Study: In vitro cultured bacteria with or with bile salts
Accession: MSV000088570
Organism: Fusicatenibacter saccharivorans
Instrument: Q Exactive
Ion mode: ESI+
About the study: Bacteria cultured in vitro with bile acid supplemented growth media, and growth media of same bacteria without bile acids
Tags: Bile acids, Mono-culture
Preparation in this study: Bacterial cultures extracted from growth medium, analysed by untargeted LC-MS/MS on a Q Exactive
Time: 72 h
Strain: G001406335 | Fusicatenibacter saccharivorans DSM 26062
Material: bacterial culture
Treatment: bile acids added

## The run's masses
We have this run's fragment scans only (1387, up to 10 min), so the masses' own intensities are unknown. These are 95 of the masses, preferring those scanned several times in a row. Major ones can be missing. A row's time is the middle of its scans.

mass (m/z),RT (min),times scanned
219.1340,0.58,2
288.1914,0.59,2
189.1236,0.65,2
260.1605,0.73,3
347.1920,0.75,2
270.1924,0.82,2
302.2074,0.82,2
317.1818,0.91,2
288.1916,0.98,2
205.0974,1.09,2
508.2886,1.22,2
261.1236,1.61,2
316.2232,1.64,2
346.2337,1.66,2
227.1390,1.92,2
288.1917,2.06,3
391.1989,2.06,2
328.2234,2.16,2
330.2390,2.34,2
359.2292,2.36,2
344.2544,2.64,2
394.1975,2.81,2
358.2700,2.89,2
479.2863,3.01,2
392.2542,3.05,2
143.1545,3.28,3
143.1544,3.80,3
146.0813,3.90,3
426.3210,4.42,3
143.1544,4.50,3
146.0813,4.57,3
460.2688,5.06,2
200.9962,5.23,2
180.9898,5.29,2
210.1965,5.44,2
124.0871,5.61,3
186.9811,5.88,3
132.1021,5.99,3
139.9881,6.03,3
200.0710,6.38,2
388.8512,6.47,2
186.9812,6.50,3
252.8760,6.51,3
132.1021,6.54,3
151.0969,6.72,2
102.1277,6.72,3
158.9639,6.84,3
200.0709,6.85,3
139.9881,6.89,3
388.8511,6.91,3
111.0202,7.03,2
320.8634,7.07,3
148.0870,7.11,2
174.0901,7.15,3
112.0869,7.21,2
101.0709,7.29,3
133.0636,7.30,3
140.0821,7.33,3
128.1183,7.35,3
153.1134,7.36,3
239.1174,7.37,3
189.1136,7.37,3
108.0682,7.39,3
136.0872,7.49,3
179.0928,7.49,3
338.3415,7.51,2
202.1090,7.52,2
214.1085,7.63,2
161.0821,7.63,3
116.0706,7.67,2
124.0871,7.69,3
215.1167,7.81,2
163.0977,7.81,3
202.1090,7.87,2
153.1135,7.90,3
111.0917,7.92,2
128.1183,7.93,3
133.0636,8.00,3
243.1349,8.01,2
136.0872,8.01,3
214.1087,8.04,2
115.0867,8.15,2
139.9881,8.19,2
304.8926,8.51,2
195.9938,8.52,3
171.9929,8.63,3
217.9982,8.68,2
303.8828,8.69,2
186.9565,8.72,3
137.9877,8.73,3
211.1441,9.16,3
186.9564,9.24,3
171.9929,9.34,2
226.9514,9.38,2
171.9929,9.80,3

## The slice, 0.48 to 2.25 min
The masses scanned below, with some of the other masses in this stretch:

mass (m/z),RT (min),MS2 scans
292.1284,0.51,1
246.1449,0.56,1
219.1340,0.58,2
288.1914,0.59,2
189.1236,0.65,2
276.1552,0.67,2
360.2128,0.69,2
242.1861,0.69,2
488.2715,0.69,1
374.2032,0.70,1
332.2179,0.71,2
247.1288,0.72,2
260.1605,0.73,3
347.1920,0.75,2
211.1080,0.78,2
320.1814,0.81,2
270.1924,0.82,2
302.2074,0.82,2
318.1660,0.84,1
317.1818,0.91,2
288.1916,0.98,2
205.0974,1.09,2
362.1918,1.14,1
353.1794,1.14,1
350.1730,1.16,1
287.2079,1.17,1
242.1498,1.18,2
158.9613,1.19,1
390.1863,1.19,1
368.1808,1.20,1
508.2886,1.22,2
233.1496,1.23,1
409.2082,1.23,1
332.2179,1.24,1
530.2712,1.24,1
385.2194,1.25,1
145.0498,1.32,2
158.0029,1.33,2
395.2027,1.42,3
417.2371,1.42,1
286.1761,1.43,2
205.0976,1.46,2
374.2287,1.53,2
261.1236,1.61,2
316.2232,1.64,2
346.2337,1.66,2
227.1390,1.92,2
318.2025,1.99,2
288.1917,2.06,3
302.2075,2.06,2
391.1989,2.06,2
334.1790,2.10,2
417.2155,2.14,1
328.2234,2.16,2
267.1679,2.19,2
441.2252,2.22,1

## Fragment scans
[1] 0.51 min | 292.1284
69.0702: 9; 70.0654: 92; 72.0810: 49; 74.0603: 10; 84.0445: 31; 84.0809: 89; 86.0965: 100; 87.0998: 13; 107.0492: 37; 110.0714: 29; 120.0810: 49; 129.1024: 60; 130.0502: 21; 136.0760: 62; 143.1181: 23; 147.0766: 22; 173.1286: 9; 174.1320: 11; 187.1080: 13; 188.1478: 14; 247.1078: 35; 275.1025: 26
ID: Mass differences fit NH3 to 275.1025, CH3NO to 247.1078. Tentative formulas, best first: C14H18N3O4+ 0.81. The first would be C14H17N3O4 as [M+H]+. If C14H18N3O4+: assigned product ions: 275.1025 C14H15N2O4+, 247.1078 C13H15N2O3+, 187.1080 C8H15N2O3+, 147.0766 C5H11N2O3+, 136.0760 C8H10NO+, 130.0502 C5H8NO3+, 129.1024 C6H13N2O+, 120.0810 C8H10N+, 110.0714 C5H8N3+, 107.0492 C7H7O+, 86.0965 C5H12N+, 84.0809 C5H10N+, 84.0445 C4H6NO+, 74.0603 C3H8NO+, 72.0810 C4H10N+, 70.0654 C4H8N+, 69.0702 C5H9+.

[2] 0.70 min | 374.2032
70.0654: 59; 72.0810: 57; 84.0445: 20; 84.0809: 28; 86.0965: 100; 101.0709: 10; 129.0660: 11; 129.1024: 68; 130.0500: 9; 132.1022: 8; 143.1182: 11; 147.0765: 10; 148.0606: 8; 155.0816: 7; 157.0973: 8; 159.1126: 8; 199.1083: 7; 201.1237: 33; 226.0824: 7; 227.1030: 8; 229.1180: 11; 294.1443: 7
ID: Tentative formulas, best first: C15H28N5O6+ 0.83. The first would be C15H27N5O6 as [M+H]+. If C15H28N5O6+: assigned product ions: 294.1443 C14H20N3O4+, 229.1180 C10H17N2O4+, 227.1030 C10H15N2O4+, 226.0824 C9H12N3O4+, 201.1237 C9H17N2O3+, 199.1083 C9H15N2O3+, 159.1126 C7H15N2O2+, 157.0973 C7H13N2O2+, 155.0816 C7H11N2O2+, 148.0606 C5H10NO4+, 147.0765 C5H11N2O3+, 143.1182 C7H15N2O+, 132.1022 C6H14NO2+, 130.0500 C5H8NO3+, 129.1024 C6H13N2O+, 129.0660 C5H9N2O2+, 101.0709 C4H9N2O+, 86.0965 C5H12N+, 84.0809 C5H10N+, 84.0445 C4H6NO+, 72.0810 C4H10N+, 70.0654 C4H8N+.

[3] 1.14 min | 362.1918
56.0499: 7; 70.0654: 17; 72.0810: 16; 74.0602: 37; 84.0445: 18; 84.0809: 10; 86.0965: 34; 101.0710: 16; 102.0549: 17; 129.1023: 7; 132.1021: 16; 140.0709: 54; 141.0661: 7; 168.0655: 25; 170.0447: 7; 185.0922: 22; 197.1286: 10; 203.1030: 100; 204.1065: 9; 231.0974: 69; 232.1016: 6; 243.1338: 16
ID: C15H28N3O7+; most likely C15H27N3O7 as [M+H]+. No structure assigned.
Structure candidates for C15H27N3O7 [M+H]+, most likely first:
  Thr-Glu-Leu, CC(C)CC(NC(=O)C(CCC(=O)O)NC(=O)C(N)C(C)O)C(=O)O, p=25%
  Thr-Glu-Ile, CCC(C)C(NC(=O)C(CCC(=O)O)NC(=O)C(N)C(C)O)C(=O)O, p=9%
  none of these, p=66%
Assigned peaks:
  56.0499 = C3H6N+
  70.0654 = C4H8N+
  72.0810 = C4H10N+
  74.0602 = C3H8NO+
  84.0445 = C4H6NO+
  84.0809 = C5H10N+
  86.0965 = C5H12N+
  101.0710 = C4H9N2O+
  102.0549 = C4H8NO2+
  129.1023 = C6H13N2O+
  132.1021 = C6H14NO2+
  140.0709 = C7H10NO2+
  141.0661 = C6H9N2O2+
  168.0655 = C8H10NO3+
  170.0447 = C7H8NO4+
  185.0922 = C8H13N2O3+
  197.1286 = C10H17N2O2+
  203.1030 = C8H15N2O4+
  231.0974 = C9H15N2O5+
  243.1338 = C11H19N2O4+

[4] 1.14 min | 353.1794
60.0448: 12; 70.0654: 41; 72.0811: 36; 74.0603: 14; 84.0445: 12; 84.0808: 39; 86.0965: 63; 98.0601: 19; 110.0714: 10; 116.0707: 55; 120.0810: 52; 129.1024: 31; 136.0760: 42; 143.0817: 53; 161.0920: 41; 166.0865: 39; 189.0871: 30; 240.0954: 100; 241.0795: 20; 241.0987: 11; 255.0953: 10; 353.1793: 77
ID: C14H26N4NaO5+; most likely C14H26N4O5 as [M+Na]+. No structure assigned. Another ion of the same compound would help confirm this.
Assigned peaks:
  60.0448 = C2H6NO+
  70.0654 = C4H8N+
  72.0811 = C4H10N+
  74.0603 = C3H8NO+
  84.0445 = C4H6NO+
  84.0808 = C5H10N+
  86.0965 = C5H12N+
  98.0601 = C5H8NO+
  110.0714 = C5H8N3+
  116.0707 = C5H10NO2+
  120.0810 = C8H10N+
  129.1024 = C6H13N2O+
  136.0760 = C8H10NO+
  143.0817 = C6H11N2O2+
  161.0920 = C6H13N2O3+
  166.0865 = C9H12NO2+
  189.0871 = C7H13N2O4+
  240.0954 = C8H15N3NaO4+
  241.0795 = C8H14N2NaO5+
  255.0953 = C9H16N2NaO5+ loss of C5H10N2
  353.1793 = C14H26N4NaO5+ precursor

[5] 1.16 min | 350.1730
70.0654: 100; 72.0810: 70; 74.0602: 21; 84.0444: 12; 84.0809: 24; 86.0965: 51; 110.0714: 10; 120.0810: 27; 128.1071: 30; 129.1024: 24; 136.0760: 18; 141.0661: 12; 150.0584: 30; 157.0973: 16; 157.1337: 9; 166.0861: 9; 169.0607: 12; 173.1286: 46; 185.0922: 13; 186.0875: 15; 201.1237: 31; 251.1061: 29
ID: C14H28N3O5S+; most likely C14H27N3O5S as [M+H]+. No structure assigned.
Structure candidates for C14H27N3O5S [M+H]+, most likely first:
  Val-Thr-Met, CSCCC(NC(=O)C(NC(=O)C(N)C(C)C)C(C)O)C(=O)O, p=17%
  none of these, p=83%
Assigned peaks:
  70.0654 = C4H8N+
  72.0810 = C4H10N+
  74.0602 = C3H8NO+
  84.0444 = C4H6NO+
  84.0809 = C5H10N+
  86.0965 = C5H12N+
  110.0714 = C5H8N3+
  120.0810 = C8H10N+
  128.1071 = C7H14NO+
  129.1024 = C6H13N2O+
  136.0760 = C8H10NO+
  141.0661 = C6H9N2O2+
  150.0584 = C5H12NO2S+
  157.0973 = C7H13N2O2+
  157.1337 = C8H17N2O+
  166.0861 = C9H12NO2+
  169.0607 = C7H9N2O3+
  173.1286 = C8H17N2O2+
  185.0922 = C8H13N2O3+
  186.0875 = C7H12N3O3+
  201.1237 = C9H17N2O3+
  251.1061 = C9H19N2O4S+ loss of C5H9NO

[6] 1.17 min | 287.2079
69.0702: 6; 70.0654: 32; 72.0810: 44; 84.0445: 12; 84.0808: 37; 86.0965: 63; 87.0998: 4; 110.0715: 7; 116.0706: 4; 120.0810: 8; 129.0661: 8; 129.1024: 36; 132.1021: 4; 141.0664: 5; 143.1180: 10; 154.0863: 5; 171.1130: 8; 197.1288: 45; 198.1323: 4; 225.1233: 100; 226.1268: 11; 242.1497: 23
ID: Ion formula probably C13H27N4O3+. The call may need more than this one scan.
Assigned peaks:
  69.0702 = C5H9+
  70.0654 = C4H8N+
  72.0810 = C4H10N+
  84.0445 = C4H6NO+
  84.0808 = C5H10N+
  86.0965 = C5H12N+
  110.0715 = C5H8N3+
  116.0706 = C5H10NO2+
  120.0810 = C8H10N+
  129.0661 = C5H9N2O2+
  129.1024 = C6H13N2O+
  132.1021 = C6H14NO2+
  141.0664 = C6H9N2O2+
  143.1180 = C7H15N2O+
  154.0863 = C8H12NO2+
  171.1130 = C8H15N2O2+
  197.1288 = C10H17N2O2+ loss of C3H10N2O
  242.1497 = C11H20N3O3+ loss of C2H7N

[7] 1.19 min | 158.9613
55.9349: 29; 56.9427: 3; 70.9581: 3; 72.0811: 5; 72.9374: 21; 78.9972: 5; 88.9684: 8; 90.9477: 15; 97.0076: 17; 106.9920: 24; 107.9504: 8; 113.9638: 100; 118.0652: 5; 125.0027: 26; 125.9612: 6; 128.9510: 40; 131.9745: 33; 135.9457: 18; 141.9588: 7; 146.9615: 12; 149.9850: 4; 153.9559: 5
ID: Likely salt cluster ion.

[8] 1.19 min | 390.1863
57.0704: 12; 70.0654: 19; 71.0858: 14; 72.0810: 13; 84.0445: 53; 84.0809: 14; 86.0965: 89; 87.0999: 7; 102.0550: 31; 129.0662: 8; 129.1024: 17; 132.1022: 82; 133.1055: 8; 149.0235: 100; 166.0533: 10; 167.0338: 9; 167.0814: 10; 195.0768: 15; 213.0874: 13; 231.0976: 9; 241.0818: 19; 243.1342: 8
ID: Tentatively Glu-Glu-Leu, CC(C)CC(NC(=O)C(CCC(=O)O)NC(=O)C(N)CCC(=O)O)C(=O)O or a related isomer (C16H27N3O8, [M+H]+).
Structure candidates for C16H27N3O8 [M+H]+, most likely first:
  Glu-Glu-Leu, CC(C)CC(NC(=O)C(CCC(=O)O)NC(=O)C(N)CCC(=O)O)C(=O)O, p=34%
  Glu-Glu-Ile, CCC(C)C(NC(=O)C(CCC(=O)O)NC(=O)C(N)CCC(=O)O)C(=O)O, p=10%
  none of these, p=56%
Assigned peaks:
  57.0704 = C4H9+
  70.0654 = C4H8N+
  71.0858 = C5H11+
  72.0810 = C4H10N+
  84.0445 = C4H6NO+
  84.0809 = C5H10N+
  86.0965 = C5H12N+
  102.0550 = C4H8NO2+
  129.0662 = C5H9N2O2+
  129.1024 = C6H13N2O+
  132.1022 = C6H14NO2+
  149.0235 = C8H5O3+
  166.0533 = C11H6N2+•
  167.0338 = C8H7O4+
  167.0814 = C8H11N2O2+
  195.0768 = C9H11N2O3+
  213.0874 = C9H13N2O4+
  231.0976 = C9H15N2O5+
  241.0818 = C10H13N2O5+
  243.1342 = C11H19N2O4+

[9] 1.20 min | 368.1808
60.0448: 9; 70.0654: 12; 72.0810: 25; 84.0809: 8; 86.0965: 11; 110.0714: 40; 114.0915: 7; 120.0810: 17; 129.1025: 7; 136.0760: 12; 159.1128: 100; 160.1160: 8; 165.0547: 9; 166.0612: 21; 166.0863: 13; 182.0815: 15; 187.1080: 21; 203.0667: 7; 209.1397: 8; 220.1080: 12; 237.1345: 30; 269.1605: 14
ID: Tentatively Ser-Val-Tyr, CC(C)C(NC(=O)C(N)CO)C(=O)NC(Cc1ccc(O)cc1)C(=O)O or a related isomer (C17H25N3O6, [M+H]+).
Structure candidates for C17H25N3O6 [M+H]+, most likely first:
  Ser-Val-Tyr, CC(C)C(NC(=O)C(N)CO)C(=O)NC(Cc1ccc(O)cc1)C(=O)O, p=28%
  Val-Ser-Tyr, CC(C)C(N)C(=O)NC(CO)C(=O)NC(Cc1ccc(O)cc1)C(=O)O, p=5%
  none of these, p=67%
Assigned peaks:
  60.0448 = C2H6NO+
  70.0654 = C4H8N+
  72.0810 = C4H10N+
  84.0809 = C5H10N+
  86.0965 = C5H12N+
  110.0714 = C5H8N3+
  114.0915 = C6H12NO+
  120.0810 = C8H10N+
  129.1025 = C6H13N2O+
  136.0760 = C8H10NO+
  159.1128 = C7H15N2O2+
  165.0547 = C9H9O3+
  166.0612 = C7H8N3O2+
  166.0863 = C9H12NO2+
  182.0815 = C9H12NO3+
  187.1080 = C8H15N2O3+
  203.0667 = C7H11N2O5+
  220.1080 = C11H14N3O2+
  237.1345 = C10H21O6+

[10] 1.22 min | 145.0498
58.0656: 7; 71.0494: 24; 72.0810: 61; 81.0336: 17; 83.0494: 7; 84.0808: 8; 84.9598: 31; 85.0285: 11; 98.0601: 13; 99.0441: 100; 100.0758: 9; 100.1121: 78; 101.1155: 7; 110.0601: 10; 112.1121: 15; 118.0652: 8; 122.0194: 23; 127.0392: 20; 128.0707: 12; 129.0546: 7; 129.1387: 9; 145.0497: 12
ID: The ion is C6H9O4+. Some main peaks are unassigned, so the spectrum may be mixed.

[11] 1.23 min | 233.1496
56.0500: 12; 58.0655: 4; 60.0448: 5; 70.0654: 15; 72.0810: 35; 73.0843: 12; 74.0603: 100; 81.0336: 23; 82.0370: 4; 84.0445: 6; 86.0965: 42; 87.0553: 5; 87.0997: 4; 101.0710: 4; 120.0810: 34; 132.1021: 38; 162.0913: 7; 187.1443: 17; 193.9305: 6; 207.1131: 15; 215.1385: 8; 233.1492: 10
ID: C10H21N2O4+; most likely C10H20N2O4 as [M+H]+. No structure assigned.
Structure candidates for C10H20N2O4 [M+H]+, most likely first:
  Threonylleucine, CC(C)CC(NC(=O)C(N)C(C)O)C(=O)O, p=7%
  Thr-Ile, CCC(C)C(NC(=O)C(N)C(C)O)C(=O)O, p=6%
  none of these, p=87%
Assigned peaks:
  56.0500 = C3H6N+
  60.0448 = C2H6NO+
  70.0654 = C4H8N+
  72.0810 = C4H10N+
  74.0603 = C3H8NO+
  81.0336 = C5H5O+
  84.0445 = C4H6NO+
  86.0965 = C5H12N+
  87.0553 = C3H7N2O+
  101.0710 = C4H9N2O+
  120.0810 = C8H10N+
  132.1021 = C6H14NO2+
  162.0913 = C10H12NO+
  187.1443 = C9H19N2O2+ loss of CH2O2
  215.1385 = C10H19N2O3+ loss of H2O
  233.1492 = C10H21N2O4+ precursor

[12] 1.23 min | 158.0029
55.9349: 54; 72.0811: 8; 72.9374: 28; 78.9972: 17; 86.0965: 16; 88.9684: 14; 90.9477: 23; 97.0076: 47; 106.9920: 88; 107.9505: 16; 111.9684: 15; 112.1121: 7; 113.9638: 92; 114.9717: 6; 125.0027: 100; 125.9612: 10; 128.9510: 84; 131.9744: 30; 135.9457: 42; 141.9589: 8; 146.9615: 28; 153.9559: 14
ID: Likely inorganic or metal-containing ion.

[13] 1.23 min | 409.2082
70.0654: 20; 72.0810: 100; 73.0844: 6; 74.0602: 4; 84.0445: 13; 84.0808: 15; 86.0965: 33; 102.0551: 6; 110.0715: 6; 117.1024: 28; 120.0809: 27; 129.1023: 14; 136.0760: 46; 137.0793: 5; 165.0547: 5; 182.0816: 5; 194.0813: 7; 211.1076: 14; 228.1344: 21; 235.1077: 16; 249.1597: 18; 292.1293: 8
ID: Tentatively Val-Gln-Tyr, CC(C)C(N)C(=O)NC(CCC(N)=O)C(=O)NC(Cc1ccc(O)cc1)C(=O)O or a related isomer (C19H28N4O6, [M+H]+).
Structure candidates for C19H28N4O6 [M+H]+, most likely first:
  Val-Gln-Tyr, CC(C)C(N)C(=O)NC(CCC(N)=O)C(=O)NC(Cc1ccc(O)cc1)C(=O)O, p=41%
  none of these, p=59%
Assigned peaks:
  70.0654 = C4H8N+
  72.0810 = C4H10N+
  74.0602 = C3H8NO+
  84.0445 = C4H6NO+
  84.0808 = C5H10N+
  86.0965 = C5H12N+
  102.0551 = C4H8NO2+
  110.0715 = C5H8N3+
  117.1024 = C5H13N2O+
  120.0809 = C8H10N+
  129.1023 = C6H13N2O+
  136.0760 = C8H10NO+
  165.0547 = C9H9O3+
  182.0816 = C9H12NO3+
  194.0813 = C10H12NO3+
  211.1076 = C10H15N2O3+
  228.1344 = C10H18N3O3+
  235.1077 = C12H15N2O3+
  249.1597 = C14H21N2O2+
  292.1293 = C14H18N3O4+

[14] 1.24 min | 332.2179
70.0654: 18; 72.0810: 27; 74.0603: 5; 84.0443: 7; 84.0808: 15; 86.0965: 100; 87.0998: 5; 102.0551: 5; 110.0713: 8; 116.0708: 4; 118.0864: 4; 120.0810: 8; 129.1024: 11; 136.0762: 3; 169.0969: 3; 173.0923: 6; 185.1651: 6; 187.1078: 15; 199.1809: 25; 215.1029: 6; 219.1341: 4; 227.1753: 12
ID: C15H30N3O5+; most likely C15H29N3O5 as [M+H]+. No structure assigned.
Structure candidates for C15H29N3O5 [M+H]+, most likely first:
  Leu-Leu-Ser, CC(C)CC(N)C(=O)NC(CC(C)C)C(=O)NC(CO)C(=O)O, p=15%
  Ile-Leu-Ser, CCC(C)C(N)C(=O)NC(CC(C)C)C(=O)NC(CO)C(=O)O, p=7%
  Leu-Ile-Ser, CCC(C)C(NC(=O)C(N)CC(C)C)C(=O)NC(CO)C(=O)O, p=6%
  none of these, p=72%
Assigned peaks:
  70.0654 = C4H8N+
  72.0810 = C4H10N+
  74.0603 = C3H8NO+
  84.0443 = C4H6NO+
  84.0808 = C5H10N+
  86.0965 = C5H12N+
  102.0551 = C4H8NO2+
  110.0713 = C5H8N3+
  120.0810 = C8H10N+
  129.1024 = C6H13N2O+
  173.0923 = C7H13N2O3+
  185.1651 = C10H21N2O+
  187.1078 = C8H15N2O3+
  199.1809 = C11H23N2O+
  215.1029 = C9H15N2O4+
  227.1753 = C12H23N2O2+

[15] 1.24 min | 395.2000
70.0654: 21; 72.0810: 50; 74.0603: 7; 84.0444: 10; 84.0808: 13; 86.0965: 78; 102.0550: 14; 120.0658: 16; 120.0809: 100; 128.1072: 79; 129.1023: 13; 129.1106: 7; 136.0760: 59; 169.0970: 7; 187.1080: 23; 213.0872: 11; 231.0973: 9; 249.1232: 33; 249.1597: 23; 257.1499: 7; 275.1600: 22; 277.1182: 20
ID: Tentative formulas, best first: C20H31N2O4S+ 0.72. The first would be C20H30N2O4S as [M+H]+. If C20H31N2O4S+: peaks explained: 277.1182 C14H17N2O4+, 257.1499 C12H21N2O4+, 249.1597 C14H21N2O2+, 249.1232 C13H17N2O3+, 213.0872 C9H13N2O4+, 187.1080 C8H15N2O3+, 169.0970 C8H13N2O2+, 136.0760 C8H10NO+, 129.1023 C6H13N2O+, 128.1072 C7H14NO+, 120.0809 C8H10N+, 120.0658 C4H10NO3+, 102.0550 C4H8NO2+, 86.0965 C5H12N+, 84.0808 C5H10N+, 84.0444 C4H6NO+, 74.0603 C3H8NO+, 72.0810 C4H10N+, 70.0654 C4H8N+.

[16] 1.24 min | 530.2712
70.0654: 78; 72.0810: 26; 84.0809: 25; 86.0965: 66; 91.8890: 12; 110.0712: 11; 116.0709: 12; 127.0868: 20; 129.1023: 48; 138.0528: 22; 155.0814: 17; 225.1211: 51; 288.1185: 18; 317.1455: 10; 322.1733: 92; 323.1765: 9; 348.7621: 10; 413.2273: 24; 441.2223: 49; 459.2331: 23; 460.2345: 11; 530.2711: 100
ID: C23H37N7NaO6+; most likely C23H37N7O6 as [M+Na]+. No structure assigned. Another ion of the same compound would help confirm this.
Assigned peaks:
  70.0654 = C4H8N+
  72.0810 = C4H10N+
  84.0809 = C5H10N+
  86.0965 = C5H12N+
  110.0712 = C5H8N3+
  116.0709 = C5H10NO2+
  127.0868 = C6H11N2O+
  129.1023 = C6H13N2O+
  155.0814 = C7H11N2O2+
  225.1211 = C9H18N2NaO3+
  317.1455 = C12H21N4O6+
  413.2273 = C19H30N6NaO3+
  441.2223 = C20H30N6NaO4+ loss of C3H7NO2
  530.2711 = C23H37N7NaO6+ precursor

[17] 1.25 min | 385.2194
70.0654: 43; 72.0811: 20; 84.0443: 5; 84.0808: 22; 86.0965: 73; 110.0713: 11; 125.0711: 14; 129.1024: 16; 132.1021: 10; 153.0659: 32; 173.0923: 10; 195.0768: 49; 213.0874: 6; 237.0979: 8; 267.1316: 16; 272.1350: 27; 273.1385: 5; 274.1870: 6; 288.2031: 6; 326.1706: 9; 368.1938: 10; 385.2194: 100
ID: Ion formula probably C16H29N6O5+.
Assigned peaks:
  70.0654 = C4H8N+
  72.0811 = C4H10N+
  84.0443 = C4H6NO+
  84.0808 = C5H10N+
  86.0965 = C5H12N+
  110.0713 = C5H8N3+
  125.0711 = C6H9N2O+
  129.1024 = C6H13N2O+
  132.1021 = C6H14NO2+
  153.0659 = C7H9N2O2+
  173.0923 = C7H13N2O3+
  195.0768 = C9H11N2O3+
  213.0874 = C9H13N2O4+
  237.0979 = C10H13N4O3+
  267.1316 = C11H17N5O3+•
  272.1350 = C10H18N5O4+
  274.1870 = C11H24N5O3+
  288.2031 = C12H26N5O3+ loss of C4H3NO2
  326.1706 = C15H24N3O5+ loss of CH5N3
  368.1938 = C16H26N5O5+ loss of NH3
  385.2194 = C16H29N6O5+ precursor

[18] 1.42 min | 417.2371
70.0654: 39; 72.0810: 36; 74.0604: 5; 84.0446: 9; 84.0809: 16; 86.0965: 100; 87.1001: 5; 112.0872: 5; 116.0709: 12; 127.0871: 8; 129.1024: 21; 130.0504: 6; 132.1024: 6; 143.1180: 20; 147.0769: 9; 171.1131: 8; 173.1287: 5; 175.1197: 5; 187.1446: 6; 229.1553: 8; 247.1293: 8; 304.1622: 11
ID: Fragments with one fitting formula: 173.1287 C8H17N2O2+, 171.1131 C8H15N2O2+, 147.0769 C5H11N2O3+, 143.1180 C7H15N2O+, 132.1024 C6H14NO2+, 130.0504 C5H8NO3+, 129.1024 C6H13N2O+, 127.0871 C6H11N2O+, 116.0709 C5H10NO2+, 86.0965 C5H12N+, 84.0809 C5H10N+, 84.0446 C4H6NO+, 74.0604 C3H8NO+, 72.0810 C4H10N+, 70.0654 C4H8N+. Tentative formulas, best first: C23H33N2O5+ 0.09.

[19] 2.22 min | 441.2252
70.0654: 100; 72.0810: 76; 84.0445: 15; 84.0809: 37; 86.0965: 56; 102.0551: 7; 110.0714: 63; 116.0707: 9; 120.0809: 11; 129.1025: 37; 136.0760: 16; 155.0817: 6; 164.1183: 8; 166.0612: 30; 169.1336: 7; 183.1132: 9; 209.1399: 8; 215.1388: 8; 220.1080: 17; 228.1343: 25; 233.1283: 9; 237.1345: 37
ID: Fragments with one fitting formula: 164.1183 C9H14N3+, 155.0817 C7H11N2O2+, 136.0760 C8H10NO+, 129.1025 C6H13N2O+, 120.0809 C8H10N+, 116.0707 C5H10NO2+, 110.0714 C5H8N3+, 102.0551 C4H8NO2+, 86.0965 C5H12N+, 84.0809 C5H10N+, 84.0445 C4H6NO+, 72.0810 C4H10N+, 70.0654 C4H8N+. Tentative formulas, best first: C22H29N6O4+ 0.19.

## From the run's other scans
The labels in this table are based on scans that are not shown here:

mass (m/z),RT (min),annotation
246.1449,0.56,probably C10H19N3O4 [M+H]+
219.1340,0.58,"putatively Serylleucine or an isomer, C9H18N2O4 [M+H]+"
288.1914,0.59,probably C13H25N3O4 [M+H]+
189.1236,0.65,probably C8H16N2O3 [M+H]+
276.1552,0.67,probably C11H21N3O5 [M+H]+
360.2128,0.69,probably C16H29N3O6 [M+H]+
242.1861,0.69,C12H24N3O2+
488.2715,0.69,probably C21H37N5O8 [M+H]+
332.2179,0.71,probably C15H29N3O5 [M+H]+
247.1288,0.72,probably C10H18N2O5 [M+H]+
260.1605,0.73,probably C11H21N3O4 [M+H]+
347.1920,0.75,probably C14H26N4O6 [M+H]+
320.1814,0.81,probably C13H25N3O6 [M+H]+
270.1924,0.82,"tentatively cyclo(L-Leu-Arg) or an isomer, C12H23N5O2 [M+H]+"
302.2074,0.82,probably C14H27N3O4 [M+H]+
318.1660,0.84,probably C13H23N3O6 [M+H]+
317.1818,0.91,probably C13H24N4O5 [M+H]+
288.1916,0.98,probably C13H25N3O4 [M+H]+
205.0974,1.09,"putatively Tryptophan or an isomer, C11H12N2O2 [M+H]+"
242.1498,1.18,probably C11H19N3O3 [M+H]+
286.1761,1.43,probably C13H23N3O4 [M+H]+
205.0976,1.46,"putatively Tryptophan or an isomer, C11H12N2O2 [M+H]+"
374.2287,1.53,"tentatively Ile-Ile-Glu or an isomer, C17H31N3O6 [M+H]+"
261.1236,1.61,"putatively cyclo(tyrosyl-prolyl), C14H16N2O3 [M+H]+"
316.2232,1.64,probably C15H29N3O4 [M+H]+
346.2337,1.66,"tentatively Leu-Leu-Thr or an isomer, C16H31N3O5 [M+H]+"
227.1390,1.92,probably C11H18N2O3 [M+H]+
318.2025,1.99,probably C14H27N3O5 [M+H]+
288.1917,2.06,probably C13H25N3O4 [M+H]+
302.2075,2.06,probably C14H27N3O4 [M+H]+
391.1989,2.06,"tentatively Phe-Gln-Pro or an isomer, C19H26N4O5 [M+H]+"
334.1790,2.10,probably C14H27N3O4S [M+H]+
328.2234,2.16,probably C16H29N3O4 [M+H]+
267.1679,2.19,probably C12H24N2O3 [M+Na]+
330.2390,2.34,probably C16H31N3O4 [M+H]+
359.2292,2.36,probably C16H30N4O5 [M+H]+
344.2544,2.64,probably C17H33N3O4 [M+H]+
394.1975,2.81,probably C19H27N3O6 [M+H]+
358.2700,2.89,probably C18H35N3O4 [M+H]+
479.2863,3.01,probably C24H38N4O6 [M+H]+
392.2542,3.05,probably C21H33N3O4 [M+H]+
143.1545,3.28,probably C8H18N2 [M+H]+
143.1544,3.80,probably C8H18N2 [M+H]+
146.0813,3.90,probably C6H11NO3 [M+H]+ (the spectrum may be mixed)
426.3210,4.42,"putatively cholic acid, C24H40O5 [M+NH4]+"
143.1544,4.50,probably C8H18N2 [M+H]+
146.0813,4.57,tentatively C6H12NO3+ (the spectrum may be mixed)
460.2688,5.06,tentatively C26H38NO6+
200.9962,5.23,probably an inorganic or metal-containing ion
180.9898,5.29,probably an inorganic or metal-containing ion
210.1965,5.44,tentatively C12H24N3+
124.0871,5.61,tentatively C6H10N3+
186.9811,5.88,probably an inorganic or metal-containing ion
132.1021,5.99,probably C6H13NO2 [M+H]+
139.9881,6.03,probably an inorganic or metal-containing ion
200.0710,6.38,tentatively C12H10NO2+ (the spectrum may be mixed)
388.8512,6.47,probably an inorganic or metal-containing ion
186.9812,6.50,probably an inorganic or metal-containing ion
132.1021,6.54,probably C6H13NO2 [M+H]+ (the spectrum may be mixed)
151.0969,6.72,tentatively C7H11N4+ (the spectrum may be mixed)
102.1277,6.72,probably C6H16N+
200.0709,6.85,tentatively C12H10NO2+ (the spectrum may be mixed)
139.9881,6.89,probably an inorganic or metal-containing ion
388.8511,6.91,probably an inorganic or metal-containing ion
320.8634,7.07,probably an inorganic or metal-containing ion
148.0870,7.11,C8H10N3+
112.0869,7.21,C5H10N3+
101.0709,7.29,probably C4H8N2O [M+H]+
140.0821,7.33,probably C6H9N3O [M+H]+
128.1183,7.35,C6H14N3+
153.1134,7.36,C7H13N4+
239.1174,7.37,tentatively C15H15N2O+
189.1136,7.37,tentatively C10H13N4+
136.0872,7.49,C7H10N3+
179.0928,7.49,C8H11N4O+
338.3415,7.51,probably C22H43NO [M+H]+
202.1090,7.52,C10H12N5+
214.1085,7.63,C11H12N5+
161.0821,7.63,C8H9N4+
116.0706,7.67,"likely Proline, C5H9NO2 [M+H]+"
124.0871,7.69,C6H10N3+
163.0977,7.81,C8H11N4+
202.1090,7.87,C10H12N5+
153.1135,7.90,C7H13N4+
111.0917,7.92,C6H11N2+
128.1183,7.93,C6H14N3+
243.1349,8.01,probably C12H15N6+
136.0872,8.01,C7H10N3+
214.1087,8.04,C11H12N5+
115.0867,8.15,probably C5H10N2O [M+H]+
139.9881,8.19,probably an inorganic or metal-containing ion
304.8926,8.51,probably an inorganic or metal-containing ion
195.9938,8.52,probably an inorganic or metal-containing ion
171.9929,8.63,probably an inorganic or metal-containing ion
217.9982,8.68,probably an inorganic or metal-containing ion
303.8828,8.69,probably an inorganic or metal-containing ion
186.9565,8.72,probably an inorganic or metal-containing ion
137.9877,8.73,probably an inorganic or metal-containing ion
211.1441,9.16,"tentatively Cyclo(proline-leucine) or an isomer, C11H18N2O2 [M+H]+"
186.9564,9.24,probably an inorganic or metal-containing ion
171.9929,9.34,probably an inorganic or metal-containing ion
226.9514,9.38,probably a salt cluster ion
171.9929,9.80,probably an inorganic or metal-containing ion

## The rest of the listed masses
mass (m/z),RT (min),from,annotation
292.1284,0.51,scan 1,not assigned
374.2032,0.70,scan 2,not assigned
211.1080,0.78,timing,probably [M+H-2H2O]+ of the molecule that gives 247.1288 (C10H18N2O5)
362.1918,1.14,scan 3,probably C15H27N3O7 [M+H]+
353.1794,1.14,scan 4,probably C14H26N4O5 [M+Na]+
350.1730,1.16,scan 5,probably C14H27N3O5S [M+H]+
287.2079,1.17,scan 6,tentatively C13H27N4O3+
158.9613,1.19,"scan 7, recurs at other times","probably a salt cluster ion (perhaps background, or a peak's tail)"
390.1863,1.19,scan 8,"tentatively Glu-Glu-Leu or an isomer, C16H27N3O8 [M+H]+"
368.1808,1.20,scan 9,"tentatively Ser-Val-Tyr or an isomer, C17H25N3O6 [M+H]+"
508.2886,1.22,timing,probably [M+H]+ of the molecule that gives 530.2712 (C23H37N7O6)
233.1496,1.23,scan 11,probably C10H20N2O4 [M+H]+
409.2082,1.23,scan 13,"tentatively Val-Gln-Tyr or an isomer, C19H28N4O6 [M+H]+"
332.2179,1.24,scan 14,probably C15H29N3O5 [M+H]+
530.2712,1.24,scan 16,probably C23H37N7O6 [M+Na]+
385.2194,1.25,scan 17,tentatively C16H29N6O5+
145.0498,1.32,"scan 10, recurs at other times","probably C6H9O4+ (the spectrum may be mixed) (perhaps background, or a peak's tail)"
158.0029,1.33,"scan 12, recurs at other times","probably an inorganic or metal-containing ion (perhaps background, or a peak's tail)"
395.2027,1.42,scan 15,not assigned
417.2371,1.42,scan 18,not assigned
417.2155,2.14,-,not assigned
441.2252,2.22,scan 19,not assigned
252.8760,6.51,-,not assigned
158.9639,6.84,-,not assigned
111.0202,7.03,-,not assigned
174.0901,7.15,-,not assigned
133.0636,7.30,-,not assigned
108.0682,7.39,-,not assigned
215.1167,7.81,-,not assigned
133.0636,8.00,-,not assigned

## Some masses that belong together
- At 0.72 min, 2 masses probably come from one molecule, C10H18N2O5: 247.1288 [M+H]+ and 211.1080 [M+H-2H2O]+.
- At 1.24 min, 2 masses probably come from one molecule, C23H37N7O6: 530.2712 [M+Na]+ and 508.2886 [M+H]+.